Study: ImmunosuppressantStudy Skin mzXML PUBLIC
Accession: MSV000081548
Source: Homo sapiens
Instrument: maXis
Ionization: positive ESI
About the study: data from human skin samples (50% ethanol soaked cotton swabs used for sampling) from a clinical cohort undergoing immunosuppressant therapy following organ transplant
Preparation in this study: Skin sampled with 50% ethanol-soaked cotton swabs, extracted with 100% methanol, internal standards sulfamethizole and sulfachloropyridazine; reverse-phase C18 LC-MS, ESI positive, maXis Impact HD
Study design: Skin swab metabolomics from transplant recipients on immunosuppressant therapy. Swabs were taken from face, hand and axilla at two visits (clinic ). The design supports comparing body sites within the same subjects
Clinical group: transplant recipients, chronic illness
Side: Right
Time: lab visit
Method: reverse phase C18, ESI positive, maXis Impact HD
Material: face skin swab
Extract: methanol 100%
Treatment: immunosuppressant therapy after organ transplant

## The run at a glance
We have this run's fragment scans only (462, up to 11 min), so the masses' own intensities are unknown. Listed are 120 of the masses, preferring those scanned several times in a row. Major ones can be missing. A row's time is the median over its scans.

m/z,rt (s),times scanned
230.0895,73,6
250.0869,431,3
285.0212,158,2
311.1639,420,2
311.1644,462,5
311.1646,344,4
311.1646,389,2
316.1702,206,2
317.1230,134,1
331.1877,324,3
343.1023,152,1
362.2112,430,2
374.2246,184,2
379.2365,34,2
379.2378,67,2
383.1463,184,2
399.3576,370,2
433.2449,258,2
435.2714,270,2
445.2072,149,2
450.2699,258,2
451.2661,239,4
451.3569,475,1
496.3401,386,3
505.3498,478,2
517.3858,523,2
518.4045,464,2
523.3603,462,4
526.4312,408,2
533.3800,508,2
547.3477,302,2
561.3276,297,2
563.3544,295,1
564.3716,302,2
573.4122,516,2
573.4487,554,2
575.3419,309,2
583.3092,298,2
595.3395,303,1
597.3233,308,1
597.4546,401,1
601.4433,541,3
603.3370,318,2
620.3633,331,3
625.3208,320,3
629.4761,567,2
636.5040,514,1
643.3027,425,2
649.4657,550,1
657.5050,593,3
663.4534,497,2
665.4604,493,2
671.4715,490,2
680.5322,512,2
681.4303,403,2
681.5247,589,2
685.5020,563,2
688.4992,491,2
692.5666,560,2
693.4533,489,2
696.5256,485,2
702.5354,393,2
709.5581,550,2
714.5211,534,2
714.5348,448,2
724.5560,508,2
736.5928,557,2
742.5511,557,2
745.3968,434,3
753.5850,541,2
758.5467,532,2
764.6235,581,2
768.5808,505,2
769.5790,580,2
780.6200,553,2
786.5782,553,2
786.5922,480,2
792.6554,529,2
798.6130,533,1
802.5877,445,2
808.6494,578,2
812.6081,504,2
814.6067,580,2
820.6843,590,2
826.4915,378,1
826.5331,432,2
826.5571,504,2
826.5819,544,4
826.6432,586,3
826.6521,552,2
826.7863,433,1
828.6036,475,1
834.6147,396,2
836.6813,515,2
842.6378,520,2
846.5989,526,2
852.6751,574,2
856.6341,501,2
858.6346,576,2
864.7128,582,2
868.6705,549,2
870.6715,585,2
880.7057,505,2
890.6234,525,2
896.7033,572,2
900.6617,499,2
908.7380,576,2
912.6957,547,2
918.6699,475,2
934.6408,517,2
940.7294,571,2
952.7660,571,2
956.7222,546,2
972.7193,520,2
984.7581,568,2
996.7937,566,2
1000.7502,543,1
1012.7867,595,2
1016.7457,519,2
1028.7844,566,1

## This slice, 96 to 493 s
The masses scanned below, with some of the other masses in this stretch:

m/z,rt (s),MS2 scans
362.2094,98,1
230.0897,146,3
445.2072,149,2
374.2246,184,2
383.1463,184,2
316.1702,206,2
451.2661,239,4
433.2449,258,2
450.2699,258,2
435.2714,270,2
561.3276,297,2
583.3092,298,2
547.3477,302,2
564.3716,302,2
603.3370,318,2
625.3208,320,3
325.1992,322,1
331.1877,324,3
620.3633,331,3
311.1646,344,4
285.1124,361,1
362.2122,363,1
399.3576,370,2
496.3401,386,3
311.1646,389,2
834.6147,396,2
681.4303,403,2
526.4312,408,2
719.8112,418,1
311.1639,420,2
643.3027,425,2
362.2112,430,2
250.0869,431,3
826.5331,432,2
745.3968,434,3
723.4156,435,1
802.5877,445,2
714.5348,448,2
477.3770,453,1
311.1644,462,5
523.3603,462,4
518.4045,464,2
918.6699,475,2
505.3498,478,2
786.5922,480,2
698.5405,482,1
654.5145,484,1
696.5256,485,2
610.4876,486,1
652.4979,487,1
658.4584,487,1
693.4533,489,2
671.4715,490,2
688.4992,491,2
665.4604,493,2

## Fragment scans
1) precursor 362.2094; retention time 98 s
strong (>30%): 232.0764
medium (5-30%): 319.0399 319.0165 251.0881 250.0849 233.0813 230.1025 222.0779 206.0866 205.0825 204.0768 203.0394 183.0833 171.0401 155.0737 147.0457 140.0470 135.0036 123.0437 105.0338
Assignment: Peaks explained: 250.0849 C16H12NO2+, 232.0764 C16H10NO+, 105.0338 C7H5O+. Tentatively Octocrylene, CCCCC(CC)COC(=O)C(C#N)=C(c1ccccc1)c1ccccc1 or a related isomer (C24H27NO2, [M+H]+).
Candidates for C24H27NO2 [M+H]+, with the chance of each: 0.42 Octocrylene, CCCCC(CC)COC(=O)C(C#N)=C(c1ccccc1)c1ccccc1 | 0.58 not listed

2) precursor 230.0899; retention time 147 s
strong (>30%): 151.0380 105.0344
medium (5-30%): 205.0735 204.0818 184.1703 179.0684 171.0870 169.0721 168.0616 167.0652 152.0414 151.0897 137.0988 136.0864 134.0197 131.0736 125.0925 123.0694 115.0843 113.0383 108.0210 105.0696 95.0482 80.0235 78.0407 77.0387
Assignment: Small ions: 136.0864 C7H10N3+, 105.0696 C8H9+, 80.0235 C3H2N3+, 77.0387 C6H5+. Formula: undetermined. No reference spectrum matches.

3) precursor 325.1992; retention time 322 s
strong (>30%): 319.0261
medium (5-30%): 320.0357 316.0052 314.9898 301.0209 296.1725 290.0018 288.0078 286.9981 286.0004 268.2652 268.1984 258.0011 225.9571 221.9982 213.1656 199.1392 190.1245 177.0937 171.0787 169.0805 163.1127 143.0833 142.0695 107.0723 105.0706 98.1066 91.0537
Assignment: Ion formula probably C18H29O5+. A better scan would help confirm this. Much of the strong signal is not assigned to this ion.

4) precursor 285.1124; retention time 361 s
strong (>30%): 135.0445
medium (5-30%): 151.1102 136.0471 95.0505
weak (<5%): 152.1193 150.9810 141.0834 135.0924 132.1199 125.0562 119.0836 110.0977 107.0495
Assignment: Assigned ions: 135.0445 C8H7O2+, 107.0495 C7H7O+. C17H17O4+; most likely C17H16O4 as [M+H]+. No structure assigned.

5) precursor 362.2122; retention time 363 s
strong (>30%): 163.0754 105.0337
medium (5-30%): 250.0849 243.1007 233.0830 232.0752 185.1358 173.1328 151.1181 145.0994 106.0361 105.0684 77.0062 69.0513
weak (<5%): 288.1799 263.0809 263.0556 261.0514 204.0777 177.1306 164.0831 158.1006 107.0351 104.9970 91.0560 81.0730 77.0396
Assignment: Peaks explained: 163.0754 C10H11O2+, 105.0337 C7H5O+. C24H28NO2+; most likely C24H27NO2 as [M+H]+. No structure assigned.
Candidates for C24H27NO2 [M+H]+, with the chance of each: 0.11 Octocrylene, CCCCC(CC)COC(=O)C(C#N)=C(c1ccccc1)c1ccccc1 | 0.89 not listed

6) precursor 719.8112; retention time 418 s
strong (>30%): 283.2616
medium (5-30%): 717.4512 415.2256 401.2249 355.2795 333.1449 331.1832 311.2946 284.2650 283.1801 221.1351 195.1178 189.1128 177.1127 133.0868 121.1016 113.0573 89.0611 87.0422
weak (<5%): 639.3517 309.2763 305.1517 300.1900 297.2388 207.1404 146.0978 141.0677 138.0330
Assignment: Small ions: 133.0868 C6H13O3+, 121.1016 C9H13+. Formula: undetermined. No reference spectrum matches.

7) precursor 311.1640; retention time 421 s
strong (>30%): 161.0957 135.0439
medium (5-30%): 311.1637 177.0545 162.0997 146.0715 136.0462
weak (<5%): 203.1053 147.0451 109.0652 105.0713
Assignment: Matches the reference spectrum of Avobenzone. Formula C20H22O3, ion [M+H]+, structure COc1ccc(C(=O)CC(=O)c2ccc(C(C)(C)C)cc2)cc1. Belongs to Phenylpropanoids and polyketides > Linear 1,3-diarylpropanoids.

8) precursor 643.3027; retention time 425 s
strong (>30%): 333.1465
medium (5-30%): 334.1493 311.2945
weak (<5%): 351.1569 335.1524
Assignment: Appears at about the same time as scan 7, and the two masses fit one molecule, C20H22O3, as [M+H]+ there and [2M+Na]+ here. The ion is then C40H44NaO6+.

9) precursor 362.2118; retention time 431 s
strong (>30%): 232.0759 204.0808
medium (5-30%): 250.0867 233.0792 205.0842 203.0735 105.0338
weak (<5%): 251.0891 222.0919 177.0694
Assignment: Peaks explained: 250.0867 C16H12NO2+, 232.0759 C16H10NO+, 204.0808 C15H10N+, 105.0338 C7H5O+. [M+H]+ of Octocrylene (C24H27NO2); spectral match. CCCCC(CC)COC(=O)C(C#N)=C(c1ccccc1)c1ccccc1. Belongs to Benzene and substituted derivatives.

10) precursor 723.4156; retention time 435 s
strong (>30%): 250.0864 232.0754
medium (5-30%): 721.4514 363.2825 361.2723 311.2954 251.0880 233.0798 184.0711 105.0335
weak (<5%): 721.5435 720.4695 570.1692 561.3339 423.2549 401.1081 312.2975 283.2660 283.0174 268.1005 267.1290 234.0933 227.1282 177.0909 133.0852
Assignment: Comes out with scan 9, and together they fit one molecule, C24H27NO2, as [M+H]+ there and [2M+H]+ here. That would make the ion C48H55N2O4+.

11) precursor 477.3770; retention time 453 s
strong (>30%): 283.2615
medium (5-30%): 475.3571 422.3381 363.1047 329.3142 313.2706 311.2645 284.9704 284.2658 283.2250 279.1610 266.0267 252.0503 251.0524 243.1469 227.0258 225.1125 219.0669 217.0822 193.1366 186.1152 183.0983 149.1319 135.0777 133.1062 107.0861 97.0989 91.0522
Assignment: Small ions: 149.1319 C11H17+, 107.0861 C8H11+. Formula: undetermined. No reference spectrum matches.

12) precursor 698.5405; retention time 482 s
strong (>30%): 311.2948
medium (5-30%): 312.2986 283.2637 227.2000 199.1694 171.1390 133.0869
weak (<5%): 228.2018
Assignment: C36H76NO11+; most likely C36H72O11 as [M+NH4]+. No structure assigned. Class: Fatty Acyls.
Candidates for C36H72O11 [M+NH4]+, with the chance of each: 0.48 CCCCCCCCCCCCCCCCCC(=O)OCCOCCOCCOCCOCCOCCOCCOCCOCCO | 0.52 not listed

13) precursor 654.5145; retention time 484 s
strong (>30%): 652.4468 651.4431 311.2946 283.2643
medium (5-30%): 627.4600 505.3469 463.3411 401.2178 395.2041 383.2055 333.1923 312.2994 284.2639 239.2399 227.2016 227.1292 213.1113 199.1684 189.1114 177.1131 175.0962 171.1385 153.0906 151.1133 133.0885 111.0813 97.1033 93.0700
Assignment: C34H72NO10+; most likely C34H68O10 as [M+NH4]+. No structure assigned. Class: Fatty Acyls.
Candidates for C34H68O10 [M+NH4]+, with the chance of each: 0.53 CCCCCCCCCCCCCCCCCC(=O)OCCOCCOCCOCCOCCOCCOCCOCCO | 0.06 CC(C)CCCCCCCCCCCCCCC(=O)OCCOCCOCCOCCOCCOCCOCCOCCO | 0.41 not listed

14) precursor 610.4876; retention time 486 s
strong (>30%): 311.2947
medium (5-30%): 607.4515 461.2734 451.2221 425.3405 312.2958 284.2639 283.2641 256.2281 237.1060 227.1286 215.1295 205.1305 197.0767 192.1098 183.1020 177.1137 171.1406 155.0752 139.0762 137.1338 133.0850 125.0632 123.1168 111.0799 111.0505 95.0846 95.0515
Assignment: Tentatively CCCCCCCCCCCCCCCCCC(=O)OCCOCCOCCOCCOCCOCCOCCO or a related isomer (C32H64O9, [M+NH4]+). Class: Fatty Acyls. A better scan would help confirm this.

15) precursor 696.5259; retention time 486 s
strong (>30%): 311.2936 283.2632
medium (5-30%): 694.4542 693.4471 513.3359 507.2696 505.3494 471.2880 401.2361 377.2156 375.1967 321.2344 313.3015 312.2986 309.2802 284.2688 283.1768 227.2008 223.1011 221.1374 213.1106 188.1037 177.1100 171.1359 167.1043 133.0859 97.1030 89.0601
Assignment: Peaks explained: 311.2936 C20H39O2+, 227.2008 C14H27O2+, 133.0859 C6H13O3+. Ion formula probably C36H74NO11+.
Candidates for C36H70O11 [M+NH4]+, with the chance of each: 0.14 CCCCCCCCC=CCCCCCCCC(=O)OCCOCCOCCOCCOCCOCCOCCOCCOCCO | 0.05 CCCCCCCCCCCCCCCC(=O)OCCOCCOCCOCCOCCOCCOCCOCCOC(=O)CCC | 0.05 CCCCCCCCCCCC(=O)OCCOCCOCCOCCOCCOCCOCCOCCOC(=O)CCCCCCC | 0.04 C=COCCOCCOCCOCCOCCOCCOCCOCCOCCOC(=O)CCCCCCCCCCCCCCC | 0.03 CCCCCCCCCCCCCCCC(=O)OCCOCCOCCOCCOCCOCCOCCOCC(=O)OC(C)(C)C | 0.69 not listed

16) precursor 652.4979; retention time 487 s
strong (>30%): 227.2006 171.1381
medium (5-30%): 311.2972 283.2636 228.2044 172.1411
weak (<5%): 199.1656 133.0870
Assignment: Assigned ions: 227.2006 C14H27O2+, 171.1381 C10H19O2+. Tentatively CCCCCCCCCCCC(=O)OCCOCCOCCOCCOCCOCCOCCOC(=O)CCCCCCC or a related isomer (C34H66O10, [M+NH4]+). Class: Fatty Acyls.

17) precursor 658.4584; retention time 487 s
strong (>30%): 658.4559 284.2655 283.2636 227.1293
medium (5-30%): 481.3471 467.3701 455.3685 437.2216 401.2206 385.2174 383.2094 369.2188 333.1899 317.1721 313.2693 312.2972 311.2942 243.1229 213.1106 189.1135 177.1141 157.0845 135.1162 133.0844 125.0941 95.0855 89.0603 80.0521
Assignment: Small ions: 135.1162 C10H15+, 95.0855 C7H11+, 89.0603 C4H9O2+. Formula: undetermined. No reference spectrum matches.

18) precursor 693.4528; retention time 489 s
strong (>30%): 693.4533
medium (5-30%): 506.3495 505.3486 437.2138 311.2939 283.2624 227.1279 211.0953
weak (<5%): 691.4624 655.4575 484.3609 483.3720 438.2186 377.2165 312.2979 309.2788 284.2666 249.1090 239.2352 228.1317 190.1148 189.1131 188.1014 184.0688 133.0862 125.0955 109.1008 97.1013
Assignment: Peaks explained: 505.3486 C28H50NaO6+, 437.2138 C21H34NaO8+, 311.2939 C20H39O2+, 309.2788 C20H37O2+, 227.1279 C12H19O4+, 125.0955 C8H13O+. Ion formula probably C37H66NaO10+.

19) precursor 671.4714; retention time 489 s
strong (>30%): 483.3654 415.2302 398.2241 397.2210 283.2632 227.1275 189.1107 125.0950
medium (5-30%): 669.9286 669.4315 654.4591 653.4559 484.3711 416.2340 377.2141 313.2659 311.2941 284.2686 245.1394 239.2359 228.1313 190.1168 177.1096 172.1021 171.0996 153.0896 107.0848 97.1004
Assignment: Peaks explained: 483.3654 C28H51O6+, 397.2210 C21H33O7+, 227.1275 C12H19O4+, 125.0950 C8H13O+. Ion formula probably C37H67O10+.

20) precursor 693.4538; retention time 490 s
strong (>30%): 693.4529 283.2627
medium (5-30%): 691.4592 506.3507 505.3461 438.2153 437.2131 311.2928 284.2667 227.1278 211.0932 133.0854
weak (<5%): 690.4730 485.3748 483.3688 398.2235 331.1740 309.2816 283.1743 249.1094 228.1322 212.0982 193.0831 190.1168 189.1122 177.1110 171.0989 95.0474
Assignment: Assigned product ions: 437.2131 C21H34NaO8+, 311.2928 C20H39O2+, 227.1278 C12H19O4+, 211.0932 C9H16NaO4+. Ion formula probably C37H66NaO10+.

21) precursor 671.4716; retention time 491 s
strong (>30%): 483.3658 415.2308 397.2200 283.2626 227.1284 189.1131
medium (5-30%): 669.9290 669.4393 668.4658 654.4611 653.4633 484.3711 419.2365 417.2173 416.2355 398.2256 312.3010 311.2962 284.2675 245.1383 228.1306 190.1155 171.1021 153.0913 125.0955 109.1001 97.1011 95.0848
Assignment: Precursor loses H2O to 653.4633. Ion formula probably C37H67O10+.

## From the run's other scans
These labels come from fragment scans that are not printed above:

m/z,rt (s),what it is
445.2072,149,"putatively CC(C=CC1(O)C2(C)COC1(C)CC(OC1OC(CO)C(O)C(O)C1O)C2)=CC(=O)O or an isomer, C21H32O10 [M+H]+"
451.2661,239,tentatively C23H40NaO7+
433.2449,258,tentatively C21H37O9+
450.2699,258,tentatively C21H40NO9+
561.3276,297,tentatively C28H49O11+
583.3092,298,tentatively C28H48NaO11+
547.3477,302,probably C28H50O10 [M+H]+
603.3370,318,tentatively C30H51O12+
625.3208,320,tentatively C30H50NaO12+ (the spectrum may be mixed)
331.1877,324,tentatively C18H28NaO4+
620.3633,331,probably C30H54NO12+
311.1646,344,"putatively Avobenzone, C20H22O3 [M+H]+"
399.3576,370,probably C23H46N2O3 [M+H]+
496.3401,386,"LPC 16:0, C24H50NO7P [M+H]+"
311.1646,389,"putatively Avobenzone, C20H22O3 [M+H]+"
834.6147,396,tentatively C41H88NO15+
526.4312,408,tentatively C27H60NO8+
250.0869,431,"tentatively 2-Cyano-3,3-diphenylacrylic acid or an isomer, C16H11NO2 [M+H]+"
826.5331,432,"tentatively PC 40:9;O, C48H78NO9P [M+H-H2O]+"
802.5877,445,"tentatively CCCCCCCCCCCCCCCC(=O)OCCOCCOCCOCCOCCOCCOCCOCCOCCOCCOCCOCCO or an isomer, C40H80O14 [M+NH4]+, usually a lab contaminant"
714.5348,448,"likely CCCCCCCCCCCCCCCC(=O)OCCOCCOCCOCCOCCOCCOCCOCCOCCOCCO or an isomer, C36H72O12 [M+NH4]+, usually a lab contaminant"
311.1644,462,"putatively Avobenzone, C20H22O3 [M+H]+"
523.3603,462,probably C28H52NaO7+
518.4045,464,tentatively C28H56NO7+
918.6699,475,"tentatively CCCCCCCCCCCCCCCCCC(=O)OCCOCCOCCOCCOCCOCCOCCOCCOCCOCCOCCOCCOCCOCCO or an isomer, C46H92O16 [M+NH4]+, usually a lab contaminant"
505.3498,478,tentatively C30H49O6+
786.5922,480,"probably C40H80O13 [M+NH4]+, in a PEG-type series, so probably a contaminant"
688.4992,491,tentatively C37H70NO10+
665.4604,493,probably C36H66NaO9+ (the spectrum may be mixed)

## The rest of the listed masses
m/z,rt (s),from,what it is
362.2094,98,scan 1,"tentatively Octocrylene or an isomer, C24H27NO2 [M+H]+, usually a lab contaminant"
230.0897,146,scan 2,unknown
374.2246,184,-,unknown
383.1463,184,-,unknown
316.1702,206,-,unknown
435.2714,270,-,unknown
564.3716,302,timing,probably [M+NH4]+ of the molecule that gives 547.3477 (C28H50O10)
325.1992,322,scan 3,tentatively C18H29O5+ (the spectrum may be mixed)
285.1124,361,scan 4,probably C17H16O4 [M+H]+
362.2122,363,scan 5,probably C24H27NO2 [M+H]+
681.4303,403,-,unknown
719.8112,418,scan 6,unknown
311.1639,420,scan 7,"putatively Avobenzone, C20H22O3 [M+H]+"
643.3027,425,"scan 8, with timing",probably [2M+Na]+ of the molecule that gives 311.1639 (putatively Avobenzone)
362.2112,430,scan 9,"putatively Octocrylene, C24H27NO2 [M+H]+, usually a lab contaminant"
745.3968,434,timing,"probably [2M+Na]+ of the molecule that gives 362.2112 (putatively Octocrylene), usually a lab contaminant"
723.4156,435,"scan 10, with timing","probably [2M+H]+ of the molecule that gives 362.2112 (putatively Octocrylene), usually a lab contaminant"
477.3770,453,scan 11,unknown
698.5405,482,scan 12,"probably C36H72O11 [M+NH4]+, in a PEG-type series, so probably a contaminant"
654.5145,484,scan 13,"probably C34H68O10 [M+NH4]+, in a PEG-type series, so probably a contaminant"
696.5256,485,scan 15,tentatively C36H74NO11+
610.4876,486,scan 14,"tentatively CCCCCCCCCCCCCCCCCC(=O)OCCOCCOCCOCCOCCOCCOCCO or an isomer, C32H64O9 [M+NH4]+, usually a lab contaminant"
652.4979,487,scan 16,"tentatively CCCCCCCCCCCC(=O)OCCOCCOCCOCCOCCOCCOCCOC(=O)CCCCCCC or an isomer, C34H66O10 [M+NH4]+, usually a lab contaminant"
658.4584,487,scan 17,unknown
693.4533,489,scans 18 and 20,tentatively C37H66NaO10+
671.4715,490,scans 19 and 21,tentatively C37H67O10+

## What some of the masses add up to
- At 302 s, 2 masses probably come from one molecule, C28H50O10: 547.3477 [M+H]+ and 564.3716 [M+NH4]+.
- At 420 s, 2 masses probably come from one molecule, putatively Avobenzone (C20H22O3): 311.1639 [M+H]+ and 643.3027 [2M+Na]+.
- At 430 s, 3 masses probably come from one molecule, putatively Octocrylene (C24H27NO2), usually a lab contaminant: 362.2112 [M+H]+, 723.4156 [2M+H]+ and 745.3968 [2M+Na]+.